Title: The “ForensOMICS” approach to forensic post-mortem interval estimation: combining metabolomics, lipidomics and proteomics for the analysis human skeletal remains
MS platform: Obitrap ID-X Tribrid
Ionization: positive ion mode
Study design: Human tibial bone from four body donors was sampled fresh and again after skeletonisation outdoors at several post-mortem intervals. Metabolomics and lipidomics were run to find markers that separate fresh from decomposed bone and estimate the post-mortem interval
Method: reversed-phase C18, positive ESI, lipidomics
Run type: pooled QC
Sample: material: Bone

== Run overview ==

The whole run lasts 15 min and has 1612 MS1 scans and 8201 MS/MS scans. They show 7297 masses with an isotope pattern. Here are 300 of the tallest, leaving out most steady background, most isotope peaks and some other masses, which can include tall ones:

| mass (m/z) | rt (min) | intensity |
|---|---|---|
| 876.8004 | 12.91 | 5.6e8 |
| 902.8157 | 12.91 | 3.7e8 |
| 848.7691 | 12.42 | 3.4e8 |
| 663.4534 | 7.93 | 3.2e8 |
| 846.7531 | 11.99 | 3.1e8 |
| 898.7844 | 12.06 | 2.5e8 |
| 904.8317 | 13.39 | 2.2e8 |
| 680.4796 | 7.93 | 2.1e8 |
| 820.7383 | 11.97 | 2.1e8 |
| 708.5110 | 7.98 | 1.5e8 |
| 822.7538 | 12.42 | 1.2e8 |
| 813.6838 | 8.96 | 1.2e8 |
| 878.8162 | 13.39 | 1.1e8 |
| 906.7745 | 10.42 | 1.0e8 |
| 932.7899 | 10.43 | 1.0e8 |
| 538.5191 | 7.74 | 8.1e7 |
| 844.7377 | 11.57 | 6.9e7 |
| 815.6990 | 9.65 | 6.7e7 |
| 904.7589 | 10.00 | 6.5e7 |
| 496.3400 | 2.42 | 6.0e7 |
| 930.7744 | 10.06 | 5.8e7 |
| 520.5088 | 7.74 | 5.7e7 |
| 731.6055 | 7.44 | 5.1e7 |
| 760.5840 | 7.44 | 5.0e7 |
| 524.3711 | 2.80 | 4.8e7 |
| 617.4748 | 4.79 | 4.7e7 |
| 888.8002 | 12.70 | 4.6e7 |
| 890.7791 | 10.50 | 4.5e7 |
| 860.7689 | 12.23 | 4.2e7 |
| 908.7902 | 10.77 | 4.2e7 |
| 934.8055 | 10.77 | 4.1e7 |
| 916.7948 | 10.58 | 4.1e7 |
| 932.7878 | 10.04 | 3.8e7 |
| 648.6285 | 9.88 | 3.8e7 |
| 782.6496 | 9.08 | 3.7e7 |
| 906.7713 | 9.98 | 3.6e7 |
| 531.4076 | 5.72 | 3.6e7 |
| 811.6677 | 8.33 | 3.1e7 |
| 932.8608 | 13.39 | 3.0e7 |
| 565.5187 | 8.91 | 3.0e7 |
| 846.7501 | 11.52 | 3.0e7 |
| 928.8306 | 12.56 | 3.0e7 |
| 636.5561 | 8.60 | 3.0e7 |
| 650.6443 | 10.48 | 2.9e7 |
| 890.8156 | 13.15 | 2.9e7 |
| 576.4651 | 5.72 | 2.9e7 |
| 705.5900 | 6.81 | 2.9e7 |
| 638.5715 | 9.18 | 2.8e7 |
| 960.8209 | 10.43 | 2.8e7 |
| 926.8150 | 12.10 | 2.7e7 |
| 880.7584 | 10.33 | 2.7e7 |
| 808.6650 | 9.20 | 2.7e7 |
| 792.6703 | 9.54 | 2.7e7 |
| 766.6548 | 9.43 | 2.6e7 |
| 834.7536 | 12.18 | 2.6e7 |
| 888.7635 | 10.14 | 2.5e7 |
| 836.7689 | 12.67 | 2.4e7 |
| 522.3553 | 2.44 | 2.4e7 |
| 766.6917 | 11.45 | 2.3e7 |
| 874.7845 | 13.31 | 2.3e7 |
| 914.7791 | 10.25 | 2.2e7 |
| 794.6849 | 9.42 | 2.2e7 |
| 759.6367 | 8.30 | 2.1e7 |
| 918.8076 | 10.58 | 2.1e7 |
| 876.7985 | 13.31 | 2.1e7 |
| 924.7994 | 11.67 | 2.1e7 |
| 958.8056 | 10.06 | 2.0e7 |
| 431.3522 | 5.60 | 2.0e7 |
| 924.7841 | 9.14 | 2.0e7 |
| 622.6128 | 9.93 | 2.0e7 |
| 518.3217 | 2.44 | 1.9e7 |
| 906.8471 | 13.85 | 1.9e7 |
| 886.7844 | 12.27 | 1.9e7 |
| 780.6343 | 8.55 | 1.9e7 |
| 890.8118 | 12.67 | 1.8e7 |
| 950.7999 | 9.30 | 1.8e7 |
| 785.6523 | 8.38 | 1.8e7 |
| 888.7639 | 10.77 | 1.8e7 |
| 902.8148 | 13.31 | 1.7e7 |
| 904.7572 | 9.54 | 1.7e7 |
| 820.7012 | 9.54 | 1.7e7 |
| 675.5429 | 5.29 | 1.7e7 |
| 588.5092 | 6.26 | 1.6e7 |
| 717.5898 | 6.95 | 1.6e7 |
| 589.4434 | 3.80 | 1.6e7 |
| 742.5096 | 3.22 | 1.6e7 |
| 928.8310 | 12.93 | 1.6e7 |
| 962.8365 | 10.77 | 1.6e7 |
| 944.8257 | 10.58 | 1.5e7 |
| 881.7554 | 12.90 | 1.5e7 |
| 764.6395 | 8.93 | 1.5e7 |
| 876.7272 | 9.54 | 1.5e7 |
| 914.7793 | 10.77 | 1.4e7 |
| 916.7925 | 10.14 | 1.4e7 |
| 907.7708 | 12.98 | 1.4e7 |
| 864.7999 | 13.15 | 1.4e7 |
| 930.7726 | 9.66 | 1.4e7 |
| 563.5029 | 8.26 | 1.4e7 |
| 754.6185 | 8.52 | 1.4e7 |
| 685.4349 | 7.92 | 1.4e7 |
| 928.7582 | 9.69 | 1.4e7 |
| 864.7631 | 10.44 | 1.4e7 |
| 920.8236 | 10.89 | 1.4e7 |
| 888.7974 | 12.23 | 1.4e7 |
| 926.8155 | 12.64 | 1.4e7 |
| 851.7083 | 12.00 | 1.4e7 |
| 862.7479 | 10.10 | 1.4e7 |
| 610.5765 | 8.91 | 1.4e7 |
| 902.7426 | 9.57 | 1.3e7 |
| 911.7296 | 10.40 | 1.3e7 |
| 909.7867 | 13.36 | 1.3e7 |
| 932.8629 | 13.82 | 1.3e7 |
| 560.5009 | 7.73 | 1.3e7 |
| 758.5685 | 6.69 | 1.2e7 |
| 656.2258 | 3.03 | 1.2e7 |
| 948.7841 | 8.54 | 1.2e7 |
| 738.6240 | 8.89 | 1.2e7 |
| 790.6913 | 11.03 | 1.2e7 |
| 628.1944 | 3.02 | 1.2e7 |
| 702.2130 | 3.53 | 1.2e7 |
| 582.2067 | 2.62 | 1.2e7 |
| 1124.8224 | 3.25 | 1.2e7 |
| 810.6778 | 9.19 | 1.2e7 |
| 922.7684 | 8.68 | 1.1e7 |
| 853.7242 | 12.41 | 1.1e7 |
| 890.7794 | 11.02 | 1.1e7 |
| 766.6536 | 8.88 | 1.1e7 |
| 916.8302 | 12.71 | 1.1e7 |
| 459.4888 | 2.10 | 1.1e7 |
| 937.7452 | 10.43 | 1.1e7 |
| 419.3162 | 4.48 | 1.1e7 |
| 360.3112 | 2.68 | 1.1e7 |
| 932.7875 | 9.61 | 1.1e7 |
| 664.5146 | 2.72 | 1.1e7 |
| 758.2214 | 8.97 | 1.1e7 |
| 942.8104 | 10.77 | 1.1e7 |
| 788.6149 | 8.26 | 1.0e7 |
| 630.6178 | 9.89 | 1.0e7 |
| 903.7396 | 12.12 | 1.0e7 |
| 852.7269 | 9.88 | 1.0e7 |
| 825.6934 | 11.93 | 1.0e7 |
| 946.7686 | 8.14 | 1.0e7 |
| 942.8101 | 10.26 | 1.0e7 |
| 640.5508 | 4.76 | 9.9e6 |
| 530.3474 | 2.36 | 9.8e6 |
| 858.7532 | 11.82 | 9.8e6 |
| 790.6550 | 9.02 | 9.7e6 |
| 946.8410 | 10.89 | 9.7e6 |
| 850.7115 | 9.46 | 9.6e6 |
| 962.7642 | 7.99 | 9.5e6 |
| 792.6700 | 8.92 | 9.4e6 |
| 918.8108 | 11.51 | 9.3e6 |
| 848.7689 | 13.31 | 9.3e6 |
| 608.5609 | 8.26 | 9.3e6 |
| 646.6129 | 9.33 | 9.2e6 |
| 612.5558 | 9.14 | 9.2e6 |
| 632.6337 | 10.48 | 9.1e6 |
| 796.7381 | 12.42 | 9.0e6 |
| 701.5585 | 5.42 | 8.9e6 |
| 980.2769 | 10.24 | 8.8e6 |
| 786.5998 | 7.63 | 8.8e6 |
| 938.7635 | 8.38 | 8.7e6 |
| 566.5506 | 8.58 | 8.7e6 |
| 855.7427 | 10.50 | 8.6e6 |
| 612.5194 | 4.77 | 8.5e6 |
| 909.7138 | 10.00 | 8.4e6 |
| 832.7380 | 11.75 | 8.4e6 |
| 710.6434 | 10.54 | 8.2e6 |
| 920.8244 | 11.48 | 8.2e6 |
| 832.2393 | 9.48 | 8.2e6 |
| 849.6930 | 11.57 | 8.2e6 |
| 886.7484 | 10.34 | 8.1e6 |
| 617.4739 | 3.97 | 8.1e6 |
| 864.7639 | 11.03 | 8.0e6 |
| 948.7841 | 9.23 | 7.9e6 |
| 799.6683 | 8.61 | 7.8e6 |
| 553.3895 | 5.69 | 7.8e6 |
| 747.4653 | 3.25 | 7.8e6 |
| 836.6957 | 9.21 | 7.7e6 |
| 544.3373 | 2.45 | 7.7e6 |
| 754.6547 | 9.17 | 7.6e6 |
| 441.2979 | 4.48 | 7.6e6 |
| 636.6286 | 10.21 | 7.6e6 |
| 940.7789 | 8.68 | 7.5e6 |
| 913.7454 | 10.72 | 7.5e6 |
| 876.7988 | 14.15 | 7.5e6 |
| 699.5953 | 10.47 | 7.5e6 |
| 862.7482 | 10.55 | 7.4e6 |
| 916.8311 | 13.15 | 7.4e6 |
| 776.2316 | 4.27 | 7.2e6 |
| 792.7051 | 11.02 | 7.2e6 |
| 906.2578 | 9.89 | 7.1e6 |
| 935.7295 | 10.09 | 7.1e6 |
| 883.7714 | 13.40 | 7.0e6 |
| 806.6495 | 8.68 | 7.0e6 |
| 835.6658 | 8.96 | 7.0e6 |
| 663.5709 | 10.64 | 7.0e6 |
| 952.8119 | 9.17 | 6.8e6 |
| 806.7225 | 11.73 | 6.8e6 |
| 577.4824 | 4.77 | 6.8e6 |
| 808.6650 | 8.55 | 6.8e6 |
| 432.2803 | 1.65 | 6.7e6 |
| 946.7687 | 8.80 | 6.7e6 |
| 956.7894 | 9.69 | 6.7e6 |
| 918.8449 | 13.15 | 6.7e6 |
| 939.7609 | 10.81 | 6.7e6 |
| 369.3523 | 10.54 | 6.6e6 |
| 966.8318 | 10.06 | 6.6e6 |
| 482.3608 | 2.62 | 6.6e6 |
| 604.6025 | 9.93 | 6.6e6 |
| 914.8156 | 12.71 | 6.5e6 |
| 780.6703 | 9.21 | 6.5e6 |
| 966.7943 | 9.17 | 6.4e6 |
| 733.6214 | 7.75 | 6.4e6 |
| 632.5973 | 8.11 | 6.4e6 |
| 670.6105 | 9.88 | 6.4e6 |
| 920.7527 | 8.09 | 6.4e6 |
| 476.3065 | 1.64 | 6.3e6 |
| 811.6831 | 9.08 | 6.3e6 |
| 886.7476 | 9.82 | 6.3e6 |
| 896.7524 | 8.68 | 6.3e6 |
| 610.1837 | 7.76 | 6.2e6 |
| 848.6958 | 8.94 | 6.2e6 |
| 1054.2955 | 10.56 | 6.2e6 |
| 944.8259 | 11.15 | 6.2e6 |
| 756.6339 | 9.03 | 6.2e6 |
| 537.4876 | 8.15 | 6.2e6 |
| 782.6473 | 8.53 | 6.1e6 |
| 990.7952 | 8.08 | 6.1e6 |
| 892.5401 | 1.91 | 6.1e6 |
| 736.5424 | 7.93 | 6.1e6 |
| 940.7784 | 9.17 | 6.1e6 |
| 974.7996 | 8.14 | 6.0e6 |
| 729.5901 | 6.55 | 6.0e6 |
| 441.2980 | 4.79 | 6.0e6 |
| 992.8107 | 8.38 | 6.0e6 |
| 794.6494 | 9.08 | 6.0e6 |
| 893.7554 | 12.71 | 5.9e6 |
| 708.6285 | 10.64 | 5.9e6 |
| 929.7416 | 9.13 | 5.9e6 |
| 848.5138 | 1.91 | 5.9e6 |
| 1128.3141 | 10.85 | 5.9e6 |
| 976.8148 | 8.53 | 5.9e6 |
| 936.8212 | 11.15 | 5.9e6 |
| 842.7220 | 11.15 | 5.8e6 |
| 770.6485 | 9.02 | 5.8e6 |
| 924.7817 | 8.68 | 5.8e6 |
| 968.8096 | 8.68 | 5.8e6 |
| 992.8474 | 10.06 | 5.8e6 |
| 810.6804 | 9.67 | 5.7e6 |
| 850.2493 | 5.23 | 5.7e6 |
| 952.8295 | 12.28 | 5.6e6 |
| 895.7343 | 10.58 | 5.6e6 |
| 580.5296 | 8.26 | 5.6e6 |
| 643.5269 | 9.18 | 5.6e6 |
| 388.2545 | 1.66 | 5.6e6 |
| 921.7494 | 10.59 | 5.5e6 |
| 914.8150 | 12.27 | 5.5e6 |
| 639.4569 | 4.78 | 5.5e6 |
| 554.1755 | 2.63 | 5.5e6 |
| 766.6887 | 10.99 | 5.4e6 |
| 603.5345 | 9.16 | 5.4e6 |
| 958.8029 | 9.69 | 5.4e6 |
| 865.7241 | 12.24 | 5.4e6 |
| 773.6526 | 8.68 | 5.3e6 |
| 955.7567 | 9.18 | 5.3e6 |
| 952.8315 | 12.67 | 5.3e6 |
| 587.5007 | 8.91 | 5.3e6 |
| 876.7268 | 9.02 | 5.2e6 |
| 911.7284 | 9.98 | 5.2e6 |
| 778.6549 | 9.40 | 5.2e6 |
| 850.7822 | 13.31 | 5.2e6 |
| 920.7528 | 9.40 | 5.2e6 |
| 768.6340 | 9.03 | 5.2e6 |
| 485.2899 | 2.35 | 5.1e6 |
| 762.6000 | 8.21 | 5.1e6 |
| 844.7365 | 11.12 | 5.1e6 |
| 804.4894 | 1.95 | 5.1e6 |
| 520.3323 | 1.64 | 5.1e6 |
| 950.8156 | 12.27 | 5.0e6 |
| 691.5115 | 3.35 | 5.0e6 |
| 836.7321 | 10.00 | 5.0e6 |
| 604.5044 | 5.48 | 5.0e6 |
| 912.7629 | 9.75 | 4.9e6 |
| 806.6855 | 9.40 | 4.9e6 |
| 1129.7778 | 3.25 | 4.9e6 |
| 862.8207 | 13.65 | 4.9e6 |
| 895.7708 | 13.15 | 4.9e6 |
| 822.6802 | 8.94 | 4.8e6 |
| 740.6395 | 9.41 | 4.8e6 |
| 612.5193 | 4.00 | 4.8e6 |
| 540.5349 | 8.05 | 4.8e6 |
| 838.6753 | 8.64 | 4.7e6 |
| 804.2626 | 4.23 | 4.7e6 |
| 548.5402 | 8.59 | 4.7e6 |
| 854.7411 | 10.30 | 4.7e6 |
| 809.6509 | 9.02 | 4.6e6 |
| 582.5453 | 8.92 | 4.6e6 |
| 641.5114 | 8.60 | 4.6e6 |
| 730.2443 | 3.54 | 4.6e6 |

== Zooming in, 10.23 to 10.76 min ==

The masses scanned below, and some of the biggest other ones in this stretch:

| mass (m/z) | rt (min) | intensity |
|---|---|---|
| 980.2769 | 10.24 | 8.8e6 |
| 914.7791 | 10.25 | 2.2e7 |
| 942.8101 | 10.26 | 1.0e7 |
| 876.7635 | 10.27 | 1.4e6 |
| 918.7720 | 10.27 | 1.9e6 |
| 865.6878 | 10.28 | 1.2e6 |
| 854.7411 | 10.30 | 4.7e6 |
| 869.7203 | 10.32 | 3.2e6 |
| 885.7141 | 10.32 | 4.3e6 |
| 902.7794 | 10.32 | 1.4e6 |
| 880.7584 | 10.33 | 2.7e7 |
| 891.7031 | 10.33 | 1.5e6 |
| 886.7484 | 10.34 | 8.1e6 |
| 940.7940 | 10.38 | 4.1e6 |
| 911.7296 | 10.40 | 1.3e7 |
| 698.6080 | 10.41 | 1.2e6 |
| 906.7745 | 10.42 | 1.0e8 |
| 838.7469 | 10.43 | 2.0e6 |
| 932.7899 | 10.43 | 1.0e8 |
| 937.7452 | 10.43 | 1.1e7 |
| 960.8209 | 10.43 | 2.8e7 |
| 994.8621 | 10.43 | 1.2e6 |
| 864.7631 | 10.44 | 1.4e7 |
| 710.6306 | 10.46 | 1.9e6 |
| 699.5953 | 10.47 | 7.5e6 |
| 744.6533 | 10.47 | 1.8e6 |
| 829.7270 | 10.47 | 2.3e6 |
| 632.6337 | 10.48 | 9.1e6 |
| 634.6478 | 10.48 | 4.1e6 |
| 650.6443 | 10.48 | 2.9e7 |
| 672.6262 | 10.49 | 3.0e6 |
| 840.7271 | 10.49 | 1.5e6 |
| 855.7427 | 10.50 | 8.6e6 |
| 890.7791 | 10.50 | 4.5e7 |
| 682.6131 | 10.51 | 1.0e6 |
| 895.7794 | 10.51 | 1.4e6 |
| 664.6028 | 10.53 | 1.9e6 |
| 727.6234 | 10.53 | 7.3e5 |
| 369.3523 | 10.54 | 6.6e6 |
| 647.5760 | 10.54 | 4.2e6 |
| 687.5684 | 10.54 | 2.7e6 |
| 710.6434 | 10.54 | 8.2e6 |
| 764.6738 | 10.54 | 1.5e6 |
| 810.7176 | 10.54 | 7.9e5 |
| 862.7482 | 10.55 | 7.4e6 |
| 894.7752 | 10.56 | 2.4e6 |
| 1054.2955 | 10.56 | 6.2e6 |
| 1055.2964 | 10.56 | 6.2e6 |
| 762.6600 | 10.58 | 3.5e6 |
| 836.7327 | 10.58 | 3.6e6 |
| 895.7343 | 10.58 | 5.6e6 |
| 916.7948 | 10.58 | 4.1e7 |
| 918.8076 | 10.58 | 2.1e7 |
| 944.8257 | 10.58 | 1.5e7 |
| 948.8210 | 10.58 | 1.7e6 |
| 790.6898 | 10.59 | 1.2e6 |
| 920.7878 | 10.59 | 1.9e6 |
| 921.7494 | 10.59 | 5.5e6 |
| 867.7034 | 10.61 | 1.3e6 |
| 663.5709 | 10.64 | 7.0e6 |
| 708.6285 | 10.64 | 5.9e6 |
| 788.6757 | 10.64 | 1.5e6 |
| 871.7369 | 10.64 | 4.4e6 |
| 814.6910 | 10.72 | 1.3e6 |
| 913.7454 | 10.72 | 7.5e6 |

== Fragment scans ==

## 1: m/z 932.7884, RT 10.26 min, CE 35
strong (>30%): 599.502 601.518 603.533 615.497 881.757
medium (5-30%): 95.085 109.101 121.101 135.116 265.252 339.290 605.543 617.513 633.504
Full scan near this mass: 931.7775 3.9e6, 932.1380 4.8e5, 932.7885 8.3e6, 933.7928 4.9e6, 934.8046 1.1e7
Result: C57H106NO8+; most likely C57H102O8 as [M+NH4]+. No structure assigned. Confidence 0.94. Likely class: Glycerolipids.
Peaks: 95.085 C7H11+; 109.101 C8H13+; 121.101 C9H13+; 135.116 C10H15+; 265.252 C18H33O+; 339.290 C21H39O3+; 599.502 C39H67O4+; 601.518 C39H69O4+; 603.533 C39H71O4+; 615.497 C39H67O5+; 617.513 C39H69O5+

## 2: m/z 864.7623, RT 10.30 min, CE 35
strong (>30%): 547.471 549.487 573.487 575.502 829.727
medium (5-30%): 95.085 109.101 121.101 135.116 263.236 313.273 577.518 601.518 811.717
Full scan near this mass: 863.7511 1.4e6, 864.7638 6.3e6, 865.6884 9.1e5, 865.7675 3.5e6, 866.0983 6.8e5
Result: Ion formula C53H102NO7+; adduct and structure open. Confidence 0.96. Likely class: Glycerolipids.
Peaks: 95.085 C7H11+; 109.101 C8H13+; 121.101 C9H13+; 135.116 C10H15+; 263.236 C18H31O+; 313.273 C19H37O3+; 547.471 C35H63O4+; 549.487 C35H65O4+; 575.502 C37H67O4+; 577.518 C37H69O4+; 811.717 C53H95O5+ (loss of 2 H2O + NH3); 829.727 C53H97O6+ (loss of H2O + NH3)

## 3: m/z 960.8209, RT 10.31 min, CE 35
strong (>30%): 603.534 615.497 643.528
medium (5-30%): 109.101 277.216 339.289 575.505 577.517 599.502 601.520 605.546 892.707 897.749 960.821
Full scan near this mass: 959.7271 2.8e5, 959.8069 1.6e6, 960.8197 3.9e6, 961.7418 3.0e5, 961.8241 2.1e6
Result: Ion formula probably C59H110NO8+.
Peaks: 109.101 C8H13+; 277.216 C18H29O2+; 339.289 C21H39O3+; 577.517 C37H69O4+; 599.502 C39H67O4+; 601.520 C39H69O4+; 603.534 C39H71O4+; 615.497 C39H67O5+; 643.528 C41H71O5+; 897.749 C57H101O7+; 960.821 precursor

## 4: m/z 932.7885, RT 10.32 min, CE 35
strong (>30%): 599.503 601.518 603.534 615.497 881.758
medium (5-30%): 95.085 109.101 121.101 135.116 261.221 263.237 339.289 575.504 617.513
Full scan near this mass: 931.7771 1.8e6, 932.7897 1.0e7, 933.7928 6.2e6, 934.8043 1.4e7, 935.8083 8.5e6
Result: C57H106NO8+; most likely C57H102O8 as [M+NH4]+. No structure assigned. Confidence 0.95. Likely class: Glycerolipids.
Peaks: 95.085 C7H11+; 109.101 C8H13+; 121.101 C9H13+; 135.116 C10H15+; 261.221 C18H29O+; 263.237 C18H31O+; 339.289 C21H39O3+; 575.504 C37H67O4+; 599.503 C39H67O4+; 601.518 C39H69O4+; 603.534 C39H71O4+; 615.497 C39H67O5+; 617.513 C39H69O5+

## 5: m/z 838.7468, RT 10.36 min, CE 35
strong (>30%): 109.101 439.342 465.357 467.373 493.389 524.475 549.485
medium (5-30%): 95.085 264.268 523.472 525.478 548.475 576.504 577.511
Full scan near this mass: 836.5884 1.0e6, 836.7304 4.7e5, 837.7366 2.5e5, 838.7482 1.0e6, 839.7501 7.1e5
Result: Ion formula probably C51H100NO7+. Confidence 0.59.
Peaks: 95.085 C7H11+; 109.101 C8H13+; 264.268 C18H34N+; 439.342 C26H47O5+; 467.373 C28H51O5+; 523.472 C33H63O4+; 549.485 C35H65O4+

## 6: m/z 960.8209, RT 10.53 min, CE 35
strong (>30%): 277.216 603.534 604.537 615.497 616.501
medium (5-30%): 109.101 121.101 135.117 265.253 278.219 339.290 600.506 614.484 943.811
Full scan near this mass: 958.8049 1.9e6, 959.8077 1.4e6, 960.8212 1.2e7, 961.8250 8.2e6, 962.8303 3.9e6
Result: Ion formula probably C59H110NO8+. This scan alone may not settle the call.

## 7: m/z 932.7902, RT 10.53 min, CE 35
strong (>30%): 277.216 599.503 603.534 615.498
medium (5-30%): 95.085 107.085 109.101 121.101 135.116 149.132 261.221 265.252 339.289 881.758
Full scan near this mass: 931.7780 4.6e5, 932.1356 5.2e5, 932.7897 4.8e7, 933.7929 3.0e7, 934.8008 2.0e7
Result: C57H106NO8+; most likely C57H102O8 as [M+NH4]+. No structure assigned. Confidence 0.97. Likely class: Glycerolipids.
Peaks: 95.085 C7H11+; 107.085 C8H11+; 109.101 C8H13+; 121.101 C9H13+; 135.116 C10H15+; 149.132 C11H17+; 261.221 C18H29O+; 265.252 C18H33O+; 277.216 C18H29O2+; 339.289 C21H39O3+; 599.503 C39H67O4+; 603.534 C39H71O4+; 615.498 C39H67O5+

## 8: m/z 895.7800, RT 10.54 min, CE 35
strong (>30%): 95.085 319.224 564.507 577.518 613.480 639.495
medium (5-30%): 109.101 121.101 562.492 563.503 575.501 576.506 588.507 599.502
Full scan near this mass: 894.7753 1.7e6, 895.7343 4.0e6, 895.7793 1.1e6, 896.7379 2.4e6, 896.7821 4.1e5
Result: Fragments with one fitting formula: 121.101 C9H13+, 109.101 C8H13+, 95.085 C7H11+. No confident formula. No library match. The spectrum may be mixed.

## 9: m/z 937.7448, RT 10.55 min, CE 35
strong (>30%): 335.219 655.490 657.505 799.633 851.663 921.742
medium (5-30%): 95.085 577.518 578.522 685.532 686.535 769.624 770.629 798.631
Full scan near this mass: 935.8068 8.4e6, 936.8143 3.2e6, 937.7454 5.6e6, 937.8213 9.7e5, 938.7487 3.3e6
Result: This mass peaks at the same time as that of scan 1, and the two masses fit one molecule, C57H102O8, as [M+NH4]+ there and [M+Na]+ here. The ion is then C57H102NaO8+.

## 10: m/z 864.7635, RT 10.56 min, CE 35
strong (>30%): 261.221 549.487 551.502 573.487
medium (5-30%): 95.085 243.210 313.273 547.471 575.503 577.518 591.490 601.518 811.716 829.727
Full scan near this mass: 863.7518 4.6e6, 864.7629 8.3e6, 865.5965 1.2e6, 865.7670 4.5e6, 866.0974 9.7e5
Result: Ion formula C53H102NO7+; adduct and structure open. Confidence 0.94. Likely class: Glycerolipids.
Peaks: 95.085 C7H11+; 243.210 C18H27+; 261.221 C18H29O+; 313.273 C19H37O3+; 547.471 C35H63O4+; 549.487 C35H65O4+; 551.502 C35H67O4+; 575.503 C37H67O4+; 577.518 C37H69O4+; 811.716 C53H95O5+ (loss of 2 H2O + NH3); 829.727 C53H97O6+ (loss of H2O + NH3)

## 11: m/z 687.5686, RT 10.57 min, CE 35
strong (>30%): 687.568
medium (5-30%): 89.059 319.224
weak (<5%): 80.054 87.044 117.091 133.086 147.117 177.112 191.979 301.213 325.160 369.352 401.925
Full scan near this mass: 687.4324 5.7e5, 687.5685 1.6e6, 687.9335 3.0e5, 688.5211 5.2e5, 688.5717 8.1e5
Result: Ion formula probably C45H76NaO3+. Confidence 0.53.
Peaks: 87.044 C4H7O2+; 117.091 C6H13O2+; 147.117 C11H15+; 301.213 C18H30NaO2+; 319.224 C18H32NaO3+; 369.352 C27H45+; 687.568 precursor

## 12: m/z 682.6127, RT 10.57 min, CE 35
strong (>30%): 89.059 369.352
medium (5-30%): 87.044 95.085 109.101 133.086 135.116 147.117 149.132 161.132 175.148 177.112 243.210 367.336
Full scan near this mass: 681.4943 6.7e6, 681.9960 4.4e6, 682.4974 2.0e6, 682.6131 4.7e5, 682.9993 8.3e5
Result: Probably CE 18:2;O, C45H76O3, as [M+NH4]+. Confidence 0.86. The spectrum may be mixed.
Peaks: 87.044 C4H7O2+; 95.085 C7H11+; 109.101 C8H13+; 135.116 C10H15+; 147.117 C11H15+; 149.132 C11H17+; 161.132 C12H17+; 175.148 C13H19+; 243.210 C18H27+; 367.336 C27H43+; 369.352 C27H45+

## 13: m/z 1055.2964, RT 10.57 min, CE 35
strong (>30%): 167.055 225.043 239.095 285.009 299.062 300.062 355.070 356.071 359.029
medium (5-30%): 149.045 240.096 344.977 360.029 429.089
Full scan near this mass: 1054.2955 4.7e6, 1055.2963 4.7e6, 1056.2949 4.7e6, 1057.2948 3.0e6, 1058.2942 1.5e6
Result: Reads as siloxane background ion. Confidence 0.95.

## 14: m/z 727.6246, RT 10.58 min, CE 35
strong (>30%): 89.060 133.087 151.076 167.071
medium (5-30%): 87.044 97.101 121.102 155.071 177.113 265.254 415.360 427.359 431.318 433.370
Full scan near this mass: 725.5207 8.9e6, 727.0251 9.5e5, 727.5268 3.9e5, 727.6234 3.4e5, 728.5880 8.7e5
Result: Fragments with one fitting formula: 97.101 C7H13+, 89.060 C4H9O2+, 87.044 C4H7O2+. Possible markers: 89.060 (polyethylene glycol unit). No confident formula. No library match. The spectrum may be mixed.

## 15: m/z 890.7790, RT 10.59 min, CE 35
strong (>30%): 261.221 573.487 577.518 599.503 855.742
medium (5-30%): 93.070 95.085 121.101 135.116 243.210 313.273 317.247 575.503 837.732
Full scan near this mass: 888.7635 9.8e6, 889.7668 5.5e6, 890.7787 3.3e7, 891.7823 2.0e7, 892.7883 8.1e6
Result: Ion formula C55H104NO7+; adduct and structure open. Confidence 0.96. Likely class: Glycerolipids.
Peaks: 93.070 C7H9+; 95.085 C7H11+; 121.101 C9H13+; 135.116 C10H15+; 243.210 C18H27+; 261.221 C18H29O+; 313.273 C19H37O3+; 317.247 C21H33O2+; 573.487 C37H65O4+; 575.503 C37H67O4+; 577.518 C37H69O4+; 837.732 C55H97O5+ (loss of 2 H2O + NH3); 855.742 C55H99O6+ (loss of H2O + NH3)

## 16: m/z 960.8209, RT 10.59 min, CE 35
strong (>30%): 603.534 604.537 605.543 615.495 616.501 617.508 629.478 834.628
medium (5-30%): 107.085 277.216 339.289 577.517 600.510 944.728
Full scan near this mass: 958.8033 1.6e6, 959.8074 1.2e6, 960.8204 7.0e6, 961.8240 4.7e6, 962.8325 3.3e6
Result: Ion formula probably C59H110NO8+.

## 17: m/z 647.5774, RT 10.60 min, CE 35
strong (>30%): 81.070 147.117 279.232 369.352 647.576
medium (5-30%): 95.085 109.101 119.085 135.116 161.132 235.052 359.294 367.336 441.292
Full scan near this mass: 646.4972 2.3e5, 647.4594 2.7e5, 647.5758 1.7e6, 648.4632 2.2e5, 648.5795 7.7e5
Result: Appears at about the same time as scan 12, and the two masses fit one molecule, C45H76O3, as [M+NH4]+ there and [M+H-H2O]+ here. Going by this scan only: A weak lead: CE 18:3, C45H74O2, [M+H]+. Confidence 0.55.
Peaks: 81.070 C6H9+; 95.085 C7H11+; 109.101 C8H13+; 119.085 C9H11+; 135.116 C10H15+; 147.117 C11H15+; 161.132 C12H17+; 279.232 C18H31O2+; 359.294 C24H39O2+; 367.336 C27H43+; 369.352 C27H45+; 647.576 precursor

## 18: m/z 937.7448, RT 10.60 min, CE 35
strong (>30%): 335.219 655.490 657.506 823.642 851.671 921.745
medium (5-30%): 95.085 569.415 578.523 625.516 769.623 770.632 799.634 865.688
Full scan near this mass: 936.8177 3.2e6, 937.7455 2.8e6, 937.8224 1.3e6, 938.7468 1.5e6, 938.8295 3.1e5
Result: This mass peaks at the same time as that of scan 1, and together they fit one molecule, C57H102O8, as [M+NH4]+ there and [M+Na]+ here. The ion is then C57H102NaO8+.
Peaks: 95.085 C7H11+; 335.219 C18H32NaO4+; 569.415 C34H58NaO5+; 823.642 C50H88NaO7+ (loss of C7H14O)

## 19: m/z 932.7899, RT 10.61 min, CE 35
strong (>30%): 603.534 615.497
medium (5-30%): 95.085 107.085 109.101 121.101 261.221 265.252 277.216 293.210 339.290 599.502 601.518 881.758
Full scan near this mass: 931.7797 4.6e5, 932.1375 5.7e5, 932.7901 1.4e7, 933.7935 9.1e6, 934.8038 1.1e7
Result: C57H106NO8+; most likely C57H102O8 as [M+NH4]+. No structure assigned. Confidence 0.95. Likely class: Glycerolipids.
Peaks: 95.085 C7H11+; 107.085 C8H11+; 109.101 C8H13+; 121.101 C9H13+; 261.221 C18H29O+; 265.252 C18H33O+; 277.216 C18H29O2+; 293.210 C18H29O3+; 339.290 C21H39O3+; 599.502 C39H67O4+; 601.518 C39H69O4+; 603.534 C39H71O4+; 615.497 C39H67O5+

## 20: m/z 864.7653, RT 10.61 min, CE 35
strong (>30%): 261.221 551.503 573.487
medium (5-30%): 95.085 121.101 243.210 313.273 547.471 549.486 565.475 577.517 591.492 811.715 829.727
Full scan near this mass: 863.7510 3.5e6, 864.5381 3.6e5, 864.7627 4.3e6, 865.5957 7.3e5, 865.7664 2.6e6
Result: Ion formula C53H102NO7+; adduct and structure open. Confidence 0.94. Likely class: Glycerolipids.
Peaks: 95.085 C7H11+; 121.101 C9H13+; 243.210 C18H27+; 261.221 C18H29O+; 313.273 C19H37O3+; 547.471 C35H63O4+; 549.486 C35H65O4+; 551.503 C35H67O4+; 577.517 C37H69O4+; 811.715 C53H95O5+ (loss of 2 H2O + NH3); 829.727 C53H97O6+ (loss of H2O + NH3)

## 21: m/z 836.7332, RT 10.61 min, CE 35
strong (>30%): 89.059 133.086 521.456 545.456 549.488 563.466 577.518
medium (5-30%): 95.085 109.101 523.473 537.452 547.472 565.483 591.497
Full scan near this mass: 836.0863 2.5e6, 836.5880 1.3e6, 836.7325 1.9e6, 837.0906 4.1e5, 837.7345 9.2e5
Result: Ion formula probably C51H98NO7+. The spectrum may be mixed.
Peaks: 95.085 C7H11+; 109.101 C8H13+; 521.456 C33H61O4+; 523.473 C33H63O4+; 537.452 C33H61O5+; 547.472 C35H63O4+; 549.488 C35H65O4+; 563.466 C35H63O5+; 565.483 C35H65O5+; 577.518 C37H69O4+; 591.497 C37H67O5+

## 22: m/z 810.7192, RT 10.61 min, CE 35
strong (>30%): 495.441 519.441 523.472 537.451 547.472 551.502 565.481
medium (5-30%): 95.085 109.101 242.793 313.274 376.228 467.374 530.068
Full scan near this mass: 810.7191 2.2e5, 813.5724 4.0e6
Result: Ion formula probably C49H96NO7+.
Peaks: 95.085 C7H11+; 109.101 C8H13+; 313.274 C19H37O3+; 495.441 C31H59O4+; 523.472 C33H63O4+; 537.451 C33H61O5+; 551.502 C35H67O4+; 565.481 C35H65O5+

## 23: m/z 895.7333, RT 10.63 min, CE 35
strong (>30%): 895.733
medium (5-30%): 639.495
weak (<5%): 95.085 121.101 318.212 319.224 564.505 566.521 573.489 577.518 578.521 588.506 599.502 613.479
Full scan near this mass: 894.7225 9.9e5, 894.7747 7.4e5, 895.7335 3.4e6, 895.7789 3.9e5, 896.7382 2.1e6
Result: Ion formula probably C55H100NaO7+.
Peaks: 95.085 C7H11+; 121.101 C9H13+; 319.224 C18H32NaO3+; 573.489 C37H65O4+; 639.495 C39H68NaO5+; 895.733 precursor

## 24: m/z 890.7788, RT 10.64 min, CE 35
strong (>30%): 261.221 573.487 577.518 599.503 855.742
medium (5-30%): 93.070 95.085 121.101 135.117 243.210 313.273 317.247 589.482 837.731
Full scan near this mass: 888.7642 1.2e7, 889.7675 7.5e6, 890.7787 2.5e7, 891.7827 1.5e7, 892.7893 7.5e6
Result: C55H104NO7+; most likely C55H100O7 as [M+NH4]+. No structure assigned. Confidence 0.96. Likely class: Glycerolipids.
Peaks: 93.070 C7H9+; 95.085 C7H11+; 121.101 C9H13+; 135.117 C10H15+; 243.210 C18H27+; 261.221 C18H29O+; 313.273 C19H37O3+; 317.247 C21H33O2+; 573.487 C37H65O4+; 577.518 C37H69O4+; 589.482 C37H65O5+; 837.731 C55H97O5+ (loss of 2 H2O + NH3); 855.742 C55H99O6+ (loss of H2O + NH3)

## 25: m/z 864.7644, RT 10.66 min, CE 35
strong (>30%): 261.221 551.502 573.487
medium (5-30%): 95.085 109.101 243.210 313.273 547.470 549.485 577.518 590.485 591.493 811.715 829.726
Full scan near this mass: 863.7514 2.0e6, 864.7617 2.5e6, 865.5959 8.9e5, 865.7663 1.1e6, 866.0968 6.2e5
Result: Ion formula C53H102NO7+; adduct and structure open. Confidence 0.94. Likely class: Glycerolipids.
Peaks: 95.085 C7H11+; 109.101 C8H13+; 243.210 C18H27+; 261.221 C18H29O+; 313.273 C19H37O3+; 547.470 C35H63O4+; 549.485 C35H65O4+; 551.502 C35H67O4+; 577.518 C37H69O4+; 811.715 C53H95O5+ (loss of 2 H2O + NH3); 829.726 C53H97O6+ (loss of H2O + NH3)

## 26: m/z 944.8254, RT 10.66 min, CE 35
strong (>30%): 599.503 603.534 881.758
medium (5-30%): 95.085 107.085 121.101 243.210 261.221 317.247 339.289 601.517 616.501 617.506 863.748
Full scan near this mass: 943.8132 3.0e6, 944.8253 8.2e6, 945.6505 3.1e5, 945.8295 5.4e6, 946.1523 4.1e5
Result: C59H110NO7+; most likely C59H106O7 as [M+NH4]+. No structure assigned. Confidence 0.91. Likely class: Glycerolipids.
Peaks: 95.085 C7H11+; 107.085 C8H11+; 121.101 C9H13+; 243.210 C18H27+; 261.221 C18H29O+; 317.247 C21H33O2+; 339.289 C21H39O3+; 599.503 C39H67O4+; 601.517 C39H69O4+; 603.534 C39H71O4+; 863.748 C57H99O5+; 881.758 C57H101O6+

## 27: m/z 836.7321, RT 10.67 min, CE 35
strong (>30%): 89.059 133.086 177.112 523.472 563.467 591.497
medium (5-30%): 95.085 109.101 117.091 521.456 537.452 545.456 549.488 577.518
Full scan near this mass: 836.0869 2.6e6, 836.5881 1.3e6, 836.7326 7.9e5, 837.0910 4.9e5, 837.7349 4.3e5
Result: Ion formula probably C51H98NO7+. The spectrum may be mixed.
Peaks: 95.085 C7H11+; 109.101 C8H13+; 117.091 C6H13O2+; 521.456 C33H61O4+; 523.472 C33H63O4+; 537.452 C33H61O5+; 549.488 C35H65O4+; 563.467 C35H63O5+; 577.518 C37H69O4+; 591.497 C37H67O5+

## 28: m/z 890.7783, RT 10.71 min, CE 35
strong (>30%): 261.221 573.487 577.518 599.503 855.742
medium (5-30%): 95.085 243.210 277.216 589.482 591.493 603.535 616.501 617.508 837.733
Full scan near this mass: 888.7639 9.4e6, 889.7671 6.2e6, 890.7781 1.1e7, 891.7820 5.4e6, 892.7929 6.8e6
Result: C55H104NO7+; most likely C55H100O7 as [M+NH4]+. No structure assigned. Confidence 0.94. Likely class: Glycerolipids.
Peaks: 95.085 C7H11+; 243.210 C18H27+; 261.221 C18H29O+; 277.216 C18H29O2+; 573.487 C37H65O4+; 577.518 C37H69O4+; 589.482 C37H65O5+; 603.535 C39H71O4+; 837.733 C55H97O5+ (loss of 2 H2O + NH3); 855.742 C55H99O6+ (loss of H2O + NH3)

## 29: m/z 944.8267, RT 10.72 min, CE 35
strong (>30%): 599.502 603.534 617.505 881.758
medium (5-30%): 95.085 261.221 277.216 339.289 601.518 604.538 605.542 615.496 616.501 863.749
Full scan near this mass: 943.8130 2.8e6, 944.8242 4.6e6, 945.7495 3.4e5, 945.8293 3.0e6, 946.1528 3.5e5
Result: C59H110NO7+; most likely C59H106O7 as [M+NH4]+. No structure assigned. Confidence 0.89. Likely class: Glycerolipids.
Peaks: 95.085 C7H11+; 261.221 C18H29O+; 277.216 C18H29O2+; 339.289 C21H39O3+; 599.502 C39H67O4+; 601.518 C39H69O4+; 603.534 C39H71O4+; 615.496 C39H67O5+; 863.749 C57H99O5+; 881.758 C57H101O6+

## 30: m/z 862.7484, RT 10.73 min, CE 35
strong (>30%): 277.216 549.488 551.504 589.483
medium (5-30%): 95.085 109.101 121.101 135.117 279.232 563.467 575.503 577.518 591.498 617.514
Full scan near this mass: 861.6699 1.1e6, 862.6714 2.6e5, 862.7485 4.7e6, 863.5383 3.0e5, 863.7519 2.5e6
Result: Ion formula probably C53H100NO7+.
Peaks: 95.085 C7H11+; 109.101 C8H13+; 121.101 C9H13+; 135.117 C10H15+; 277.216 C18H29O2+; 279.232 C18H31O2+; 549.488 C35H65O4+; 551.504 C35H67O4+; 563.467 C35H63O5+; 575.503 C37H67O4+; 577.518 C37H69O4+; 589.483 C37H65O5+; 591.498 C37H67O5+; 617.514 C39H69O5+

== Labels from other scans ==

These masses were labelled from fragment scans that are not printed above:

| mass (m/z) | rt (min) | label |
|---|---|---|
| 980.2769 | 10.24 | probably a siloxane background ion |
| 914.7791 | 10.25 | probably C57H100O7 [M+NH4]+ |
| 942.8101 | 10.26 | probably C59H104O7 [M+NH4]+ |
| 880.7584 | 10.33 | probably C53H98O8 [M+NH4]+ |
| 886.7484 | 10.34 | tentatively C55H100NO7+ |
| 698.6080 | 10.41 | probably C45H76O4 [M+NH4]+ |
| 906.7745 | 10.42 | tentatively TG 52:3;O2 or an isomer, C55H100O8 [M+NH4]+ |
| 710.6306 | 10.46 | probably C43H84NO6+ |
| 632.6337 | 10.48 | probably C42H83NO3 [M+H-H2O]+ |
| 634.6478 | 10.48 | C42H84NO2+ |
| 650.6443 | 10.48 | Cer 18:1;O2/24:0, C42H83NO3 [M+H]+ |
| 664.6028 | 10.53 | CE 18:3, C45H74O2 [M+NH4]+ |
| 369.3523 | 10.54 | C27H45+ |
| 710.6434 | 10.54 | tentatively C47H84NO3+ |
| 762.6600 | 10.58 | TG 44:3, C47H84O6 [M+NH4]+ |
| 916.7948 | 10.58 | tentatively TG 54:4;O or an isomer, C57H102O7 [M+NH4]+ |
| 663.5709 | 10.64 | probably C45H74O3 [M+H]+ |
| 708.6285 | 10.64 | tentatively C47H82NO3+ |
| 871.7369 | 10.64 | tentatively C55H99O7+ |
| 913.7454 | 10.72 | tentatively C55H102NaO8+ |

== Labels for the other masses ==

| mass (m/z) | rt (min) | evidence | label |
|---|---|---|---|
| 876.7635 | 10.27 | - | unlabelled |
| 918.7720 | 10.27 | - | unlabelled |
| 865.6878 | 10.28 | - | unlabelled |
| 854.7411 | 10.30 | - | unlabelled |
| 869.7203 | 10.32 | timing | probably [M+H]+ of the molecule that gives 886.7484 (tentatively C55H96O7) |
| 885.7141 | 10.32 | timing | probably [M+Na]+ of the molecule that gives 880.7584 (C53H98O8) |
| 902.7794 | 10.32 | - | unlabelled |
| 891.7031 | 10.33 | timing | probably [M+Na]+ of the molecule that gives 886.7484 (tentatively C55H96O7) |
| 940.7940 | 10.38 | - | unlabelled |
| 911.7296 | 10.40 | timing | probably [M+Na]+ of the molecule that gives 906.7745 (tentatively TG 52:3;O2 or an isomer) |
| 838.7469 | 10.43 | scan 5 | tentatively C51H100NO7+ |
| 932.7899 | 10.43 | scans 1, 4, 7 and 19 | probably C57H102O8 [M+NH4]+ |
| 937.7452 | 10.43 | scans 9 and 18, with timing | probably [M+Na]+ of the molecule that gives 932.7899 (C57H102O8) |
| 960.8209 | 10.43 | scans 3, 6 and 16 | tentatively C59H110NO8+ |
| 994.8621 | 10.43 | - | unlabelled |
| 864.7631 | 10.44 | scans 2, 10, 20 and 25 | C53H102NO7+ |
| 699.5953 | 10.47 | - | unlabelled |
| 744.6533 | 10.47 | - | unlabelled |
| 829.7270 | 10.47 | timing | probably an in-source fragment of the molecule that gives 864.7631 (C53H102NO7+) |
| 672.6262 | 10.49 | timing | probably [M+Na]+ of the molecule that gives 650.6443 (Cer 18:1;O2/24:0) |
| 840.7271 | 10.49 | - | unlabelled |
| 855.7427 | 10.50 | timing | probably [M+H-H2O]+ of the molecule that gives 890.7791 (C55H100O7) |
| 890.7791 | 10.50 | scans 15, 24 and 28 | probably C55H100O7 [M+NH4]+ |
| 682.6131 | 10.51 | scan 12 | likely CE 18:2;O, C45H76O3 [M+NH4]+ (the spectrum may be mixed) |
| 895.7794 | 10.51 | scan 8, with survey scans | probably an isotope peak of 894.7752 |
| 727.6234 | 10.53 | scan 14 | unlabelled |
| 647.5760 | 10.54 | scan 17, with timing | tentatively CE 18:3, C45H74O2 [M+H]+, though it may just be [M+H-H2O]+ of the molecule that gives 682.6131 (likely CE 18:2;O) |
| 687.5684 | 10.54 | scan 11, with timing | probably [M+Na]+ of the molecule that gives 682.6131 (likely CE 18:2;O) |
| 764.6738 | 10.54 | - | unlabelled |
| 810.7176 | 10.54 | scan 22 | tentatively C49H96NO7+ |
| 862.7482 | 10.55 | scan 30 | tentatively C53H100NO7+ |
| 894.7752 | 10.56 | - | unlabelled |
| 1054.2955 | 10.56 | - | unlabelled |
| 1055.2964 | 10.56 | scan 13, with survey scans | probably an isotope peak of 1054.2955 |
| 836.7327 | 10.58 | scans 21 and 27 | tentatively C51H98NO7+ (the spectrum may be mixed) |
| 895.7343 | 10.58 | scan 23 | tentatively C55H100NaO7+ |
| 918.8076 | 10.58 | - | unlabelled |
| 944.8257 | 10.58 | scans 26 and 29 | probably C59H106O7 [M+NH4]+ |
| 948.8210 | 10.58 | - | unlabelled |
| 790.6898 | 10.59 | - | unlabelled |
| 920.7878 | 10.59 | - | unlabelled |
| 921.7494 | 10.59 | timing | probably [M+Na]+ of the molecule that gives 916.7948 (tentatively TG 54:4;O or an isomer) |
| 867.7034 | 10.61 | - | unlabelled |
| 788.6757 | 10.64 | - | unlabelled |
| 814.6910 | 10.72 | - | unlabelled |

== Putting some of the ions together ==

- At 10.33 min, 2 masses probably come from one molecule, C53H98O8: 880.7584 [M+NH4]+ and 885.7141 [M+Na]+.
- At 10.34 min, 3 masses probably come from one molecule, C55H96O7: 886.7484 [M+NH4]+, 869.7203 [M+H]+ and 891.7031 [M+Na]+.
- At 10.42 min, 2 masses probably come from one molecule, tentatively TG 52:3;O2 or an isomer (C55H100O8): 906.7745 [M+NH4]+ and 911.7296 [M+Na]+.
- At 10.43 min, 2 masses probably come from one molecule, C57H102O8: 932.7899 [M+NH4]+ and 937.7452 [M+Na]+.
- At 10.48 min, 2 masses probably come from one molecule, Cer 18:1;O2/24:0 (C42H83NO3): 650.6443 [M+H]+ and 672.6262 [M+Na]+.
- At 10.50 min, 2 masses probably come from one molecule, C55H100O7: 890.7791 [M+NH4]+ and 855.7427 [M+H-H2O]+.
- At 10.51 min, 2 masses probably come from one molecule, likely CE 18:2;O (C45H76O3): 682.6131 [M+NH4]+ and 687.5684 [M+Na]+.
- At 10.58 min, 2 masses probably come from one molecule, tentatively TG 54:4;O or an isomer (C57H102O7): 916.7948 [M+NH4]+ and 921.7494 [M+Na]+.